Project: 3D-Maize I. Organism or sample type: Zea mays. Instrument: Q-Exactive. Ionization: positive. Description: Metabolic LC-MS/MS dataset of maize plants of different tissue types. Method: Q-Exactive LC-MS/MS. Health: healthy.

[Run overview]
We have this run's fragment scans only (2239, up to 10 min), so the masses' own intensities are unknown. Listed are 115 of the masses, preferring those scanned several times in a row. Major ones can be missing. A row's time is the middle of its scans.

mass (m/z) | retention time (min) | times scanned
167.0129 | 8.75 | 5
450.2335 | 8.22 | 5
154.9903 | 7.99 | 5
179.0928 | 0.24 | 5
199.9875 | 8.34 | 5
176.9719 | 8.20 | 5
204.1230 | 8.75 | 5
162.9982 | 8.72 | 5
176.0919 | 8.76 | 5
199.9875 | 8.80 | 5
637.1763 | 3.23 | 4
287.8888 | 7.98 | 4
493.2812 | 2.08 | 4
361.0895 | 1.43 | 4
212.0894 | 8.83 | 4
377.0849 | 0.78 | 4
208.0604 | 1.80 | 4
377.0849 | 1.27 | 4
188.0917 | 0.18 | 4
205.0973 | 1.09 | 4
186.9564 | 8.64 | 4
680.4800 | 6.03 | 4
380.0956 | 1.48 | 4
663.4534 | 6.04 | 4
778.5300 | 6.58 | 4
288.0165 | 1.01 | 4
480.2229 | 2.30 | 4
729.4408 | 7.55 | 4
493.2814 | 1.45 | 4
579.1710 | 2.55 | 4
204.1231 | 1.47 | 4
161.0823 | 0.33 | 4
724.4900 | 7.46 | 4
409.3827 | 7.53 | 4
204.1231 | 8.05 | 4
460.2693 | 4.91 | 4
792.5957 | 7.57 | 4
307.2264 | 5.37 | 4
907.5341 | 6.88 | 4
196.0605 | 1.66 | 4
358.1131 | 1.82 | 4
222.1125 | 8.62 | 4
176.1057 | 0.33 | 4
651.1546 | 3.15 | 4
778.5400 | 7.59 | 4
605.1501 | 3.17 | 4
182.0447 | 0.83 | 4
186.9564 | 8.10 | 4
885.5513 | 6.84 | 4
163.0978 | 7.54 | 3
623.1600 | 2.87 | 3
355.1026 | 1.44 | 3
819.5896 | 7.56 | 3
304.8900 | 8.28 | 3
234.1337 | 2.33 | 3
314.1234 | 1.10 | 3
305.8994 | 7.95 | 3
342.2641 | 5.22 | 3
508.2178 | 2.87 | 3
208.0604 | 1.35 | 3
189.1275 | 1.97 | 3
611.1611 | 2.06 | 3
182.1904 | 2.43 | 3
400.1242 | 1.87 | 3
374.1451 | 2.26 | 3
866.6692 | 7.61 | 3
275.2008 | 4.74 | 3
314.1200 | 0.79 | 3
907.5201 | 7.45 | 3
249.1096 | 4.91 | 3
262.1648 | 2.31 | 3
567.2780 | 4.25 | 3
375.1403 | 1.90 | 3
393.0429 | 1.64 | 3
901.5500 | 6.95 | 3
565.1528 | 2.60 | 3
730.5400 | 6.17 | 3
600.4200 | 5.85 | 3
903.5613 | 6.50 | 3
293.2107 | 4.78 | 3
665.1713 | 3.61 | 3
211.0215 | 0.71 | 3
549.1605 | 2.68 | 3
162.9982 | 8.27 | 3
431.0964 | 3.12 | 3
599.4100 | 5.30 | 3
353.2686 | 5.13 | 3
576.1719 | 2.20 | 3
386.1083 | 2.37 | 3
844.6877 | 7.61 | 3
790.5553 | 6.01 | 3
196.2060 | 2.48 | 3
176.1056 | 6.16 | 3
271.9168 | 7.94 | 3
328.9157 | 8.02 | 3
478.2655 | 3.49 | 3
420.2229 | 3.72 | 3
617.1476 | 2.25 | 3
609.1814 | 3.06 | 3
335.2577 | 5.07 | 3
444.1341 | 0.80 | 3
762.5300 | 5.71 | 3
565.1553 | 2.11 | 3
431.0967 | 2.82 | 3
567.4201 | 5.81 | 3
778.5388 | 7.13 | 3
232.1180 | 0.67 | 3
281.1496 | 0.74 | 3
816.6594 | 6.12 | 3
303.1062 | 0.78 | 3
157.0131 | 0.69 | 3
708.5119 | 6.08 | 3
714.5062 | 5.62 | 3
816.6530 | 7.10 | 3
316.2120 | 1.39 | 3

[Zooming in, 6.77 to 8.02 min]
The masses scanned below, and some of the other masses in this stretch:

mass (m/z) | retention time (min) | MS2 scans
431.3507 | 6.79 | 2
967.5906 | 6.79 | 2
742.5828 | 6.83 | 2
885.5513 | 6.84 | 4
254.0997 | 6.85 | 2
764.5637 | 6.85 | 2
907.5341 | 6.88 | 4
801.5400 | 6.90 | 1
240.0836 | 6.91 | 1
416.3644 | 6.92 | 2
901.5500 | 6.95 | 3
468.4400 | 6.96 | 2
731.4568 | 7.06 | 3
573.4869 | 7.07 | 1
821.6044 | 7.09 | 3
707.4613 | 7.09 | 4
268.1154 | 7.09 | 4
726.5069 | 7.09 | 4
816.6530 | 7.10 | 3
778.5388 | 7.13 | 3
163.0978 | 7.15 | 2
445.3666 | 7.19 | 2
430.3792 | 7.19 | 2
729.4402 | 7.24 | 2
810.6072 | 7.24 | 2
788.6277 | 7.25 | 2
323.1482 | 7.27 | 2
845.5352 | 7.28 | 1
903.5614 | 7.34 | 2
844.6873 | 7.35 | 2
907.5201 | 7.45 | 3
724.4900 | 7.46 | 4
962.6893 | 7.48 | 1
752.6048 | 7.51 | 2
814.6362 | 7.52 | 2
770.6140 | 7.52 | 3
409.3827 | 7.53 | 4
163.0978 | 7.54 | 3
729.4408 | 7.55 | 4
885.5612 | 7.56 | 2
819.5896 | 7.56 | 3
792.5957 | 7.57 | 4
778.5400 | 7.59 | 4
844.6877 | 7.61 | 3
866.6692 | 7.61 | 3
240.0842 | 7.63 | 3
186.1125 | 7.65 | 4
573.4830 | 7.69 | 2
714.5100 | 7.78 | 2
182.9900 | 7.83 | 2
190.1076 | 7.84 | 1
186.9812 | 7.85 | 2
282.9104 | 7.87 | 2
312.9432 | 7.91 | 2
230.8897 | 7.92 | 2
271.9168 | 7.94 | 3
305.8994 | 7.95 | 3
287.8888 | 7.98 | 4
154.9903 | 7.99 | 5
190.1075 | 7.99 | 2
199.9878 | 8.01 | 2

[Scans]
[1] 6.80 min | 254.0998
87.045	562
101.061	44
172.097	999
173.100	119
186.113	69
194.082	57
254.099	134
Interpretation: Tentatively 2-[acetyl(2-acetyloxyethyl)amino]ethyl acetate, CC(=O)OCCN(CCOC(C)=O)C(C)=O (C10H17NO5, [M+Na]+). Confidence 0.65. Likely class: Carboxylic acids and derivatives.
Ranked candidates for C10H17NO5 [M+Na]+: 2-[acetyl(2-acetyloxyethyl)amino]ethyl acetate, CC(=O)OCCN(CCOC(C)=O)C(C)=O, p=65%; none of these, p=35%
Peak formulas, by exact mass: 254.099 C10H17NNaO5+ precursor; 194.082 C10H12NO3+; 186.113 C9H16NO3+ (CHNaO2 lost); 172.097 C8H14NO3+ (C2H3NaO2 lost); 87.045 C4H7O2+

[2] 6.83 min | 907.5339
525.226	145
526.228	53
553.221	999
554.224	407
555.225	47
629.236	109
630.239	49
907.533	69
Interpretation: Ion formula probably C55H72N4NaO6+. Confidence 0.51.
Ranked candidates for C55H72N4O6 [M+Na]+: Pheophytin-b, C=Cc1c(C)c2cc3nc(c4c5[nH]c(cc6nc(cc1[nH]2)C(C=O)=C6CC)c(C)c5C(=O)C4C(=O)OC)C(CCC(=O)OCC=C(C)CCCC(C)CCCC(C)CCCC(C)C)C3C, p=13%; none of these, p=87%
Peak formulas, by exact mass: 907.533 C55H72N4NaO6+ precursor; 629.236 C35H34N4NaO6+; 553.221 C33H30N4NaO3+

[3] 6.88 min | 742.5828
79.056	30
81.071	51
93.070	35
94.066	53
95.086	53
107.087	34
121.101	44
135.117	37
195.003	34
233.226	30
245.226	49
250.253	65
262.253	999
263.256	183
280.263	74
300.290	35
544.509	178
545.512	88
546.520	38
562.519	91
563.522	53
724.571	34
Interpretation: [M+H]+ of HexCer 36:2;O3, C42H79NO9. Confidence 0.97.
Peak formulas, by exact mass: 563.522 C40H67O+; 562.519 C36H68NO3+; 544.509 C36H66NO2+; 280.263 C18H34NO+; 262.253 C18H32N+; 250.253 C17H32N+; 245.226 C18H29+; 121.101 C9H13+; 95.086 C7H11+; 94.066 C6H8N+

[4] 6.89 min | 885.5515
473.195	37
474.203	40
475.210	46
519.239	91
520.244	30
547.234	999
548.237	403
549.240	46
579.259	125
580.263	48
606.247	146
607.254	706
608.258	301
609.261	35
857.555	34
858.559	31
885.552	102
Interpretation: Ion C55H73N4O6+, likely [M+H]+ of C55H72N4O6; structure open. Confidence 0.89. Likely class: Tetrapyrroles and derivatives.
Peak formulas, by exact mass: 885.552 C55H73N4O6+ precursor; 607.254 C35H35N4O6+; 606.247 C35H34N4O6+•; 579.259 C34H35N4O5+; 547.234 C33H31N4O4+; 519.239 C32H31N4O3+; 474.203 C27H28N3O5+

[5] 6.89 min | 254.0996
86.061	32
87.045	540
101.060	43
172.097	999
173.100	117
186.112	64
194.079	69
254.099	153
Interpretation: Tentatively 2-[acetyl(2-acetyloxyethyl)amino]ethyl acetate, CC(=O)OCCN(CCOC(C)=O)C(C)=O (C10H17NO5, [M+Na]+). Confidence 0.65. Likely class: Carboxylic acids and derivatives.
Ranked candidates for C10H17NO5 [M+Na]+: 2-[acetyl(2-acetyloxyethyl)amino]ethyl acetate, CC(=O)OCCN(CCOC(C)=O)C(C)=O, p=65%; none of these, p=35%
Peak formulas, by exact mass: 254.099 C10H17NNaO5+ precursor; 194.079 C8H13NNaO3+ (C2H4O2 lost); 186.112 C9H16NO3+ (CHNaO2 lost); 172.097 C8H14NO3+ (C2H3NaO2 lost); 101.060 C5H9O2+; 87.045 C4H7O2+

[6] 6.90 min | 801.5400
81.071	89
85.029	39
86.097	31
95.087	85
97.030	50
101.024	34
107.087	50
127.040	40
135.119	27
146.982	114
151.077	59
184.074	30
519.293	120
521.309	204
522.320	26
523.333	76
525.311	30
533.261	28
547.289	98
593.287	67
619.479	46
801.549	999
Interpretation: By mass alone: 127.040 C6H7O3+, 101.024 C4H5O3+, 86.097 C5H12N+, 85.029 C4H5O2+, 81.071 C6H9+.

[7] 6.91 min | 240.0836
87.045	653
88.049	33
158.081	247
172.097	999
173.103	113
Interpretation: Ion C9H15NNaO5+, likely [M+Na]+ of C9H15NO5; structure open. This ion alone may not settle the call. Confidence 0.82.
Peak formulas, by exact mass: 172.097 C8H14NO3+ (CHNaO2 lost); 158.081 C7H12NO3+ (C2H3NaO2 lost); 87.045 C4H7O2+

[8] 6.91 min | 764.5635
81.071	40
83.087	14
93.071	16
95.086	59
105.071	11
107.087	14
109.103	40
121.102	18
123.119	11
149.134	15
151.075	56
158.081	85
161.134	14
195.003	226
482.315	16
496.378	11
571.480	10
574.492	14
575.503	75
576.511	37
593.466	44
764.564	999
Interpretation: Elutes with scan 3, and the two masses fit one molecule, C42H79NO9, as [M+H]+ there and [M+Na]+ here. So this ion is probably C42H79NNaO9+.
Peak formulas, by exact mass: 764.564 C42H79NNaO9+ precursor; 158.081 C7H12NO3+; 151.075 C9H11O2+; 121.102 C9H13+; 105.071 C8H9+; 95.086 C7H11+; 93.071 C7H9+; 83.087 C6H11+

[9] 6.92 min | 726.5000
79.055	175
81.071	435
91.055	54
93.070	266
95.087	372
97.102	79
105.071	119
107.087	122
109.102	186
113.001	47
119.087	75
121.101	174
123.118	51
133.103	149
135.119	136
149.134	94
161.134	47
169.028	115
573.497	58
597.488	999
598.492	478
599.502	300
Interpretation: By mass alone: 121.101 C9H13+, 109.102 C8H13+, 93.070 C7H9+, 81.071 C6H9+, 79.055 C6H7+.

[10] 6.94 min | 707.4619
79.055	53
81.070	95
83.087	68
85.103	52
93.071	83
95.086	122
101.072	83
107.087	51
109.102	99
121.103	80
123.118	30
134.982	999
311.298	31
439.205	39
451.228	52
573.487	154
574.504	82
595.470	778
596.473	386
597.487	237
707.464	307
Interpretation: Ion C38H69NaO8P+, likely [M+Na]+ of C38H69O8P; structure open. This scan alone may not settle the call. Confidence 0.75.
Ranked candidates for C38H69O8P [M+Na]+: CCC=CCC=CCC=CCCCCCCCC(=O)OC(COC(=O)CCCCCCCCCCCCCCC)COP(=O)(O)OC, p=16%; CCC=CCC=CCC=CCCCCCCCCCC(=O)OC(COC(=O)CCCCCCCCCCCCC)COP(=O)(O)OC, p=9%; CCCCC=CCC=CCCCCCCCC(=O)OC(COC(=O)CCCCCCCC=CCCCCCCC)COP(=O)(O)OC, p=4%; none of these, p=71%
Peak formulas, by exact mass: 707.464 C38H69NaO8P+ precursor; 597.487 C37H66NaO4+; 134.982 CH5NaO4P+; 109.102 C8H13+; 95.086 C7H11+; 81.070 C6H9+; 79.055 C6H7+

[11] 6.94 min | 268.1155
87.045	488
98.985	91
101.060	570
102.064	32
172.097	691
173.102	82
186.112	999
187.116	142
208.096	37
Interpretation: Ion C11H19NNaO5+, likely [M+Na]+ of C11H19NO5; structure open. Confidence 0.82. Likely class: Carboxylic acids and derivatives. This ion alone may not settle the call.
Peak formulas, by exact mass: 186.112 C9H16NO3+ (C2H3NaO2 lost); 172.097 C8H14NO3+ (C3H5NaO2 lost); 101.060 C5H9O2+; 87.045 C4H7O2+

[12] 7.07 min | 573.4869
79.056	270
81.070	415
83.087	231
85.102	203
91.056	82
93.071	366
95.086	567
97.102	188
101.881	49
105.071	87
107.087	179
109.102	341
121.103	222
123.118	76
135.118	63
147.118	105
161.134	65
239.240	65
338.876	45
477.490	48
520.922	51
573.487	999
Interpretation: By mass alone: 109.102 C8H13+, 95.086 C7H11+, 81.070 C6H9+.

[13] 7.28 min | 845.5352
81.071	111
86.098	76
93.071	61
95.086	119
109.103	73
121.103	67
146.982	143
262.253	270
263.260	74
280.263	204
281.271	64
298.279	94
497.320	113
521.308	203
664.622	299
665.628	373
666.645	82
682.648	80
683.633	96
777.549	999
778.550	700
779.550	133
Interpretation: By mass alone: 95.086 C7H11+, 81.071 C6H9+.

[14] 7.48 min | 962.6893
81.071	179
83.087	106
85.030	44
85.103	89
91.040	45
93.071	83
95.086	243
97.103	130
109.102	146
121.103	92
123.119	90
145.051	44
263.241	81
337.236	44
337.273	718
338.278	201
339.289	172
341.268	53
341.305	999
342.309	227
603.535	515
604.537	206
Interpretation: By mass alone: 109.102 C8H13+, 95.086 C7H11+.

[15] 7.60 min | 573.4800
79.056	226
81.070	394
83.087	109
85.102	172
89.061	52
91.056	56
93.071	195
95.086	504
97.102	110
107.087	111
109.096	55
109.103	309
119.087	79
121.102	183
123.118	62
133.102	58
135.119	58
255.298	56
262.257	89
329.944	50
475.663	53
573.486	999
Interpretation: By mass alone: 95.086 C7H11+, 81.070 C6H9+.

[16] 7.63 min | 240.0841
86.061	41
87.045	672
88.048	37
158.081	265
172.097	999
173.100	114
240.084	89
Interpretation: Ion C9H15NNaO5+, likely [M+Na]+ of C9H15NO5; structure open. Confidence 0.92. Likely class: Carboxylic acids and derivatives. This ion alone may not settle the call.
Peak formulas, by exact mass: 240.084 C9H15NNaO5+ precursor; 172.097 C8H14NO3+ (CHNaO2 lost); 158.081 C7H12NO3+ (C2H3NaO2 lost); 87.045 C4H7O2+; 86.061 C4H8NO+

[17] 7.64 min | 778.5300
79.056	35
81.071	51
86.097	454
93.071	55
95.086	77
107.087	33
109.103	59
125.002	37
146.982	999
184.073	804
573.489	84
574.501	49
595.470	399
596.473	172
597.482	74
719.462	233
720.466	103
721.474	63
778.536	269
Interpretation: By mass alone: 95.086 C7H11+, 86.097 C5H12N+.

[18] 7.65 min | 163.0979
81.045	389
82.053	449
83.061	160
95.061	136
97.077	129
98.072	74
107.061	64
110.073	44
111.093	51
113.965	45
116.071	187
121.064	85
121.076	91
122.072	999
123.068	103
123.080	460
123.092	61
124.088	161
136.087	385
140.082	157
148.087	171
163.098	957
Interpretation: Ion formula C8H11N4+; adduct and structure open. Confidence 1.00.
Peak formulas, by exact mass: 163.098 C8H11N4+ precursor; 136.087 C7H10N3+ (HCN lost); 124.088 C6H10N3+ (C2HN lost); 123.092 C7H11N2+ (CN2 lost); 123.080 C6H9N3+•; 123.068 C5H7N4+ (C3H4 lost); 122.072 C6H8N3+ (C2H3N lost); 121.076 C7H9N2+ (CH2N2 lost); 107.061 C6H7N2+ (C2H4N2 lost); 98.072 C4H8N3+ (C4H3N lost); 97.077 C5H9N2+ (C3H2N2 lost); 95.061 C5H7N2+ (C3H4N2 lost); 83.061 C4H7N2+ (C4H4N2 lost); 81.045 C4H5N2+ (C4H6N2 lost)

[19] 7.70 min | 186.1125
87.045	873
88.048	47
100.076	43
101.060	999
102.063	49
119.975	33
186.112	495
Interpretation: Ion formula C9H16NO3+; adduct and structure open. Confidence 0.99.
Peak formulas, by exact mass: 186.112 C9H16NO3+ precursor; 101.060 C5H9O2+ (C4H7NO lost); 100.076 C5H10NO+ (C4H6O2 lost); 87.045 C4H7O2+ (C5H9NO lost)

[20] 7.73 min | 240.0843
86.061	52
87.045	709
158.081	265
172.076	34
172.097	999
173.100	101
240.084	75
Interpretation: Ion C9H15NNaO5+, likely [M+Na]+ of C9H15NO5; structure open. Confidence 0.90. Likely class: Carboxylic acids and derivatives. This ion alone may not settle the call.
Peak formulas, by exact mass: 240.084 C9H15NNaO5+ precursor; 172.097 C8H14NO3+ (CHNaO2 lost); 158.081 C7H12NO3+ (C2H3NaO2 lost); 87.045 C4H7O2+; 86.061 C4H8NO+

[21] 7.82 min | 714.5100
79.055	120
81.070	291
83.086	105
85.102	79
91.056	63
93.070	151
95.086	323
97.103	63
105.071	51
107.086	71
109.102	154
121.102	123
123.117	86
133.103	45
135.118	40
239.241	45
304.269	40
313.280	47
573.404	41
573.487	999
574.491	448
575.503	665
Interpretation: PE 34:3, C39H72NO8P, [M+H]+; phosphatidylethanolamine by its class-specific fragments. Only the total of carbons and double bonds is known.
Peak formulas, by exact mass: 575.503 C37H67O4+; 573.487 C37H65O4+; 135.118 C10H15+; 123.117 C9H15+; 121.102 C9H13+; 109.102 C8H13+; 107.086 C8H11+; 95.086 C7H11+; 93.070 C7H9+; 85.102 C6H13+; 83.086 C6H11+; 81.070 C6H9+; 79.055 C6H7+

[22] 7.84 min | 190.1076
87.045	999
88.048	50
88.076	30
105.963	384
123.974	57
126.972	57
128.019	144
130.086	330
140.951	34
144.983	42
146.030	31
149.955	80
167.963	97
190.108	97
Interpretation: Ion formula C8H16NO4+; adduct and structure open. Confidence 0.99. Likely class: Carboxylic acids and derivatives.
Peak formulas, by exact mass: 190.108 C8H16NO4+ precursor; 130.086 C6H12NO2+ (C2H4O2 lost); 87.045 C4H7O2+

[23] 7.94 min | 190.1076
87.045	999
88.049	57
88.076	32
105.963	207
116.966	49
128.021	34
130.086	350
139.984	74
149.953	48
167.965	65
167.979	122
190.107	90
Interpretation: Ion formula C8H16NO4+; adduct and structure open. Confidence 0.99. Likely class: Carboxylic acids and derivatives.
Peak formulas, by exact mass: 190.107 C8H16NO4+ precursor; 130.086 C6H12NO2+ (C2H4O2 lost); 87.045 C4H7O2+

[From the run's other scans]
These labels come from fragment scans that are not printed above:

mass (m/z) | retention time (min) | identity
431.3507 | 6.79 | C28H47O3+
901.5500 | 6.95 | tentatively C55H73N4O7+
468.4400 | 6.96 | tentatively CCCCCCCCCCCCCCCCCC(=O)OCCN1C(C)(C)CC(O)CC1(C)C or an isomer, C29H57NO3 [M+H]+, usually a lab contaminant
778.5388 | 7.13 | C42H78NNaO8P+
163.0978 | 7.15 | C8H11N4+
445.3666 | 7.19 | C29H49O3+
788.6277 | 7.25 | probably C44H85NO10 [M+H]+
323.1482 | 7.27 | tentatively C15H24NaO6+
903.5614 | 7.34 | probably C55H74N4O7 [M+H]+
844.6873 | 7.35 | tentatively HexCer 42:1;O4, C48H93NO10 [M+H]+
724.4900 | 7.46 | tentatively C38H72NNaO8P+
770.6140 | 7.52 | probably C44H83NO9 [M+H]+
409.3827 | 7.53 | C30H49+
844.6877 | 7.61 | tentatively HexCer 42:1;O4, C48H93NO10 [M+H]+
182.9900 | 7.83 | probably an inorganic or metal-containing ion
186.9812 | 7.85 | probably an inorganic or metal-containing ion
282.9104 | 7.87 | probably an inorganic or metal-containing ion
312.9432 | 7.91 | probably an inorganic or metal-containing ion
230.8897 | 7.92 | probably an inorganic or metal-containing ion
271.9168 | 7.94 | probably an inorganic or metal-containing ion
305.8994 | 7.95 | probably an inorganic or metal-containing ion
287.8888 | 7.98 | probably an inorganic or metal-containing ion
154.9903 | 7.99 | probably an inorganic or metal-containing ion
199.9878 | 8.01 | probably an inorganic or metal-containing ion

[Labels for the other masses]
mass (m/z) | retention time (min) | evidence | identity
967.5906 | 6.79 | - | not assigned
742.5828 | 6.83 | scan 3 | HexCer 36:2;O3, C42H79NO9 [M+H]+
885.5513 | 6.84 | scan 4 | probably C55H72N4O6 [M+H]+
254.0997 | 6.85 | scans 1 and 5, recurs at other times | tentatively 2-[acetyl(2-acetyloxyethyl)amino]ethyl acetate, C10H17NO5 [M+Na]+, usually a lab contaminant (perhaps background, or a peak's tail)
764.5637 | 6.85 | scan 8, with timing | probably [M+Na]+ of the molecule that gives 742.5828 (HexCer 36:2;O3)
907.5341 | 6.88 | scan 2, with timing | probably [M+Na]+ of the molecule that gives 885.5513 (C55H72N4O6)
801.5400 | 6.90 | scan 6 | not assigned
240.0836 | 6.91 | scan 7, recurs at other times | probably C9H15NO5 [M+Na]+ (perhaps background, or a peak's tail)
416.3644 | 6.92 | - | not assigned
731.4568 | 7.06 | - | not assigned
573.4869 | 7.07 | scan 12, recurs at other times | not assigned (perhaps background, or a peak's tail)
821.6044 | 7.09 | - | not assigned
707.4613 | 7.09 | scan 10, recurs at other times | probably C38H69O8P [M+Na]+ (perhaps background, or a peak's tail)
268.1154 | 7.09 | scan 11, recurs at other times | probably C11H19NO5 [M+Na]+ (perhaps background, or a peak's tail)
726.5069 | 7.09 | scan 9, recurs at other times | not assigned (perhaps background, or a peak's tail)
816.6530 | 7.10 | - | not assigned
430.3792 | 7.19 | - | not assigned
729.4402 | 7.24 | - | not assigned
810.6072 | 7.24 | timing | probably [M+Na]+ of the molecule that gives 788.6277 (C44H85NO10)
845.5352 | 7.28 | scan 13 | not assigned
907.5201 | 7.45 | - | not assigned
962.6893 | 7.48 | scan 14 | not assigned
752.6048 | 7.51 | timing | probably [M+H-H2O]+ of the molecule that gives 770.6140 (C44H83NO9)
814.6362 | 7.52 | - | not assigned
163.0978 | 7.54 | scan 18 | C8H11N4+
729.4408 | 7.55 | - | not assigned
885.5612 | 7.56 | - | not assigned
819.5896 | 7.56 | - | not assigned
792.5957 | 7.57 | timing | probably [M+Na]+ of the molecule that gives 770.6140 (C44H83NO9)
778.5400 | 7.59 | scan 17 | not assigned
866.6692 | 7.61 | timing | probably [M+Na]+ of the molecule that gives 844.6877 (tentatively HexCer 42:1;O4)
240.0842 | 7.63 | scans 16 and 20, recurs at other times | probably C9H15NO5 [M+Na]+ (perhaps background, or a peak's tail)
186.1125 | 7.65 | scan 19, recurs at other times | C9H16NO3+ (perhaps background, or a peak's tail)
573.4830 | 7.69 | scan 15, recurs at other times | not assigned (perhaps background, or a peak's tail)
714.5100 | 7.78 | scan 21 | PE 34:3, C39H72NO8P [M+H]+
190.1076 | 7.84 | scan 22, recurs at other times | C8H16NO4+ (perhaps background, or a peak's tail)
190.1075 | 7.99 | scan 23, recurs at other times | C8H16NO4+ (perhaps background, or a peak's tail)

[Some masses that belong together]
- At 6.83 min, 2 masses probably come from one molecule, HexCer 36:2;O3 (C42H79NO9): 742.5828 [M+H]+ and 764.5637 [M+Na]+.
- At 6.84 min, 2 masses probably come from one molecule, C55H72N4O6: 885.5513 [M+H]+ and 907.5341 [M+Na]+.
- At 7.25 min, 2 masses probably come from one molecule, C44H85NO10: 788.6277 [M+H]+ and 810.6072 [M+Na]+.
- At 7.52 min, 3 masses probably come from one molecule, C44H83NO9: 770.6140 [M+H]+, 792.5957 [M+Na]+ and 752.6048 [M+H-H2O]+.
- At 7.61 min, 2 masses probably come from one molecule, tentatively HexCer 42:1;O4 (C48H93NO10): 844.6877 [M+H]+ and 866.6692 [M+Na]+.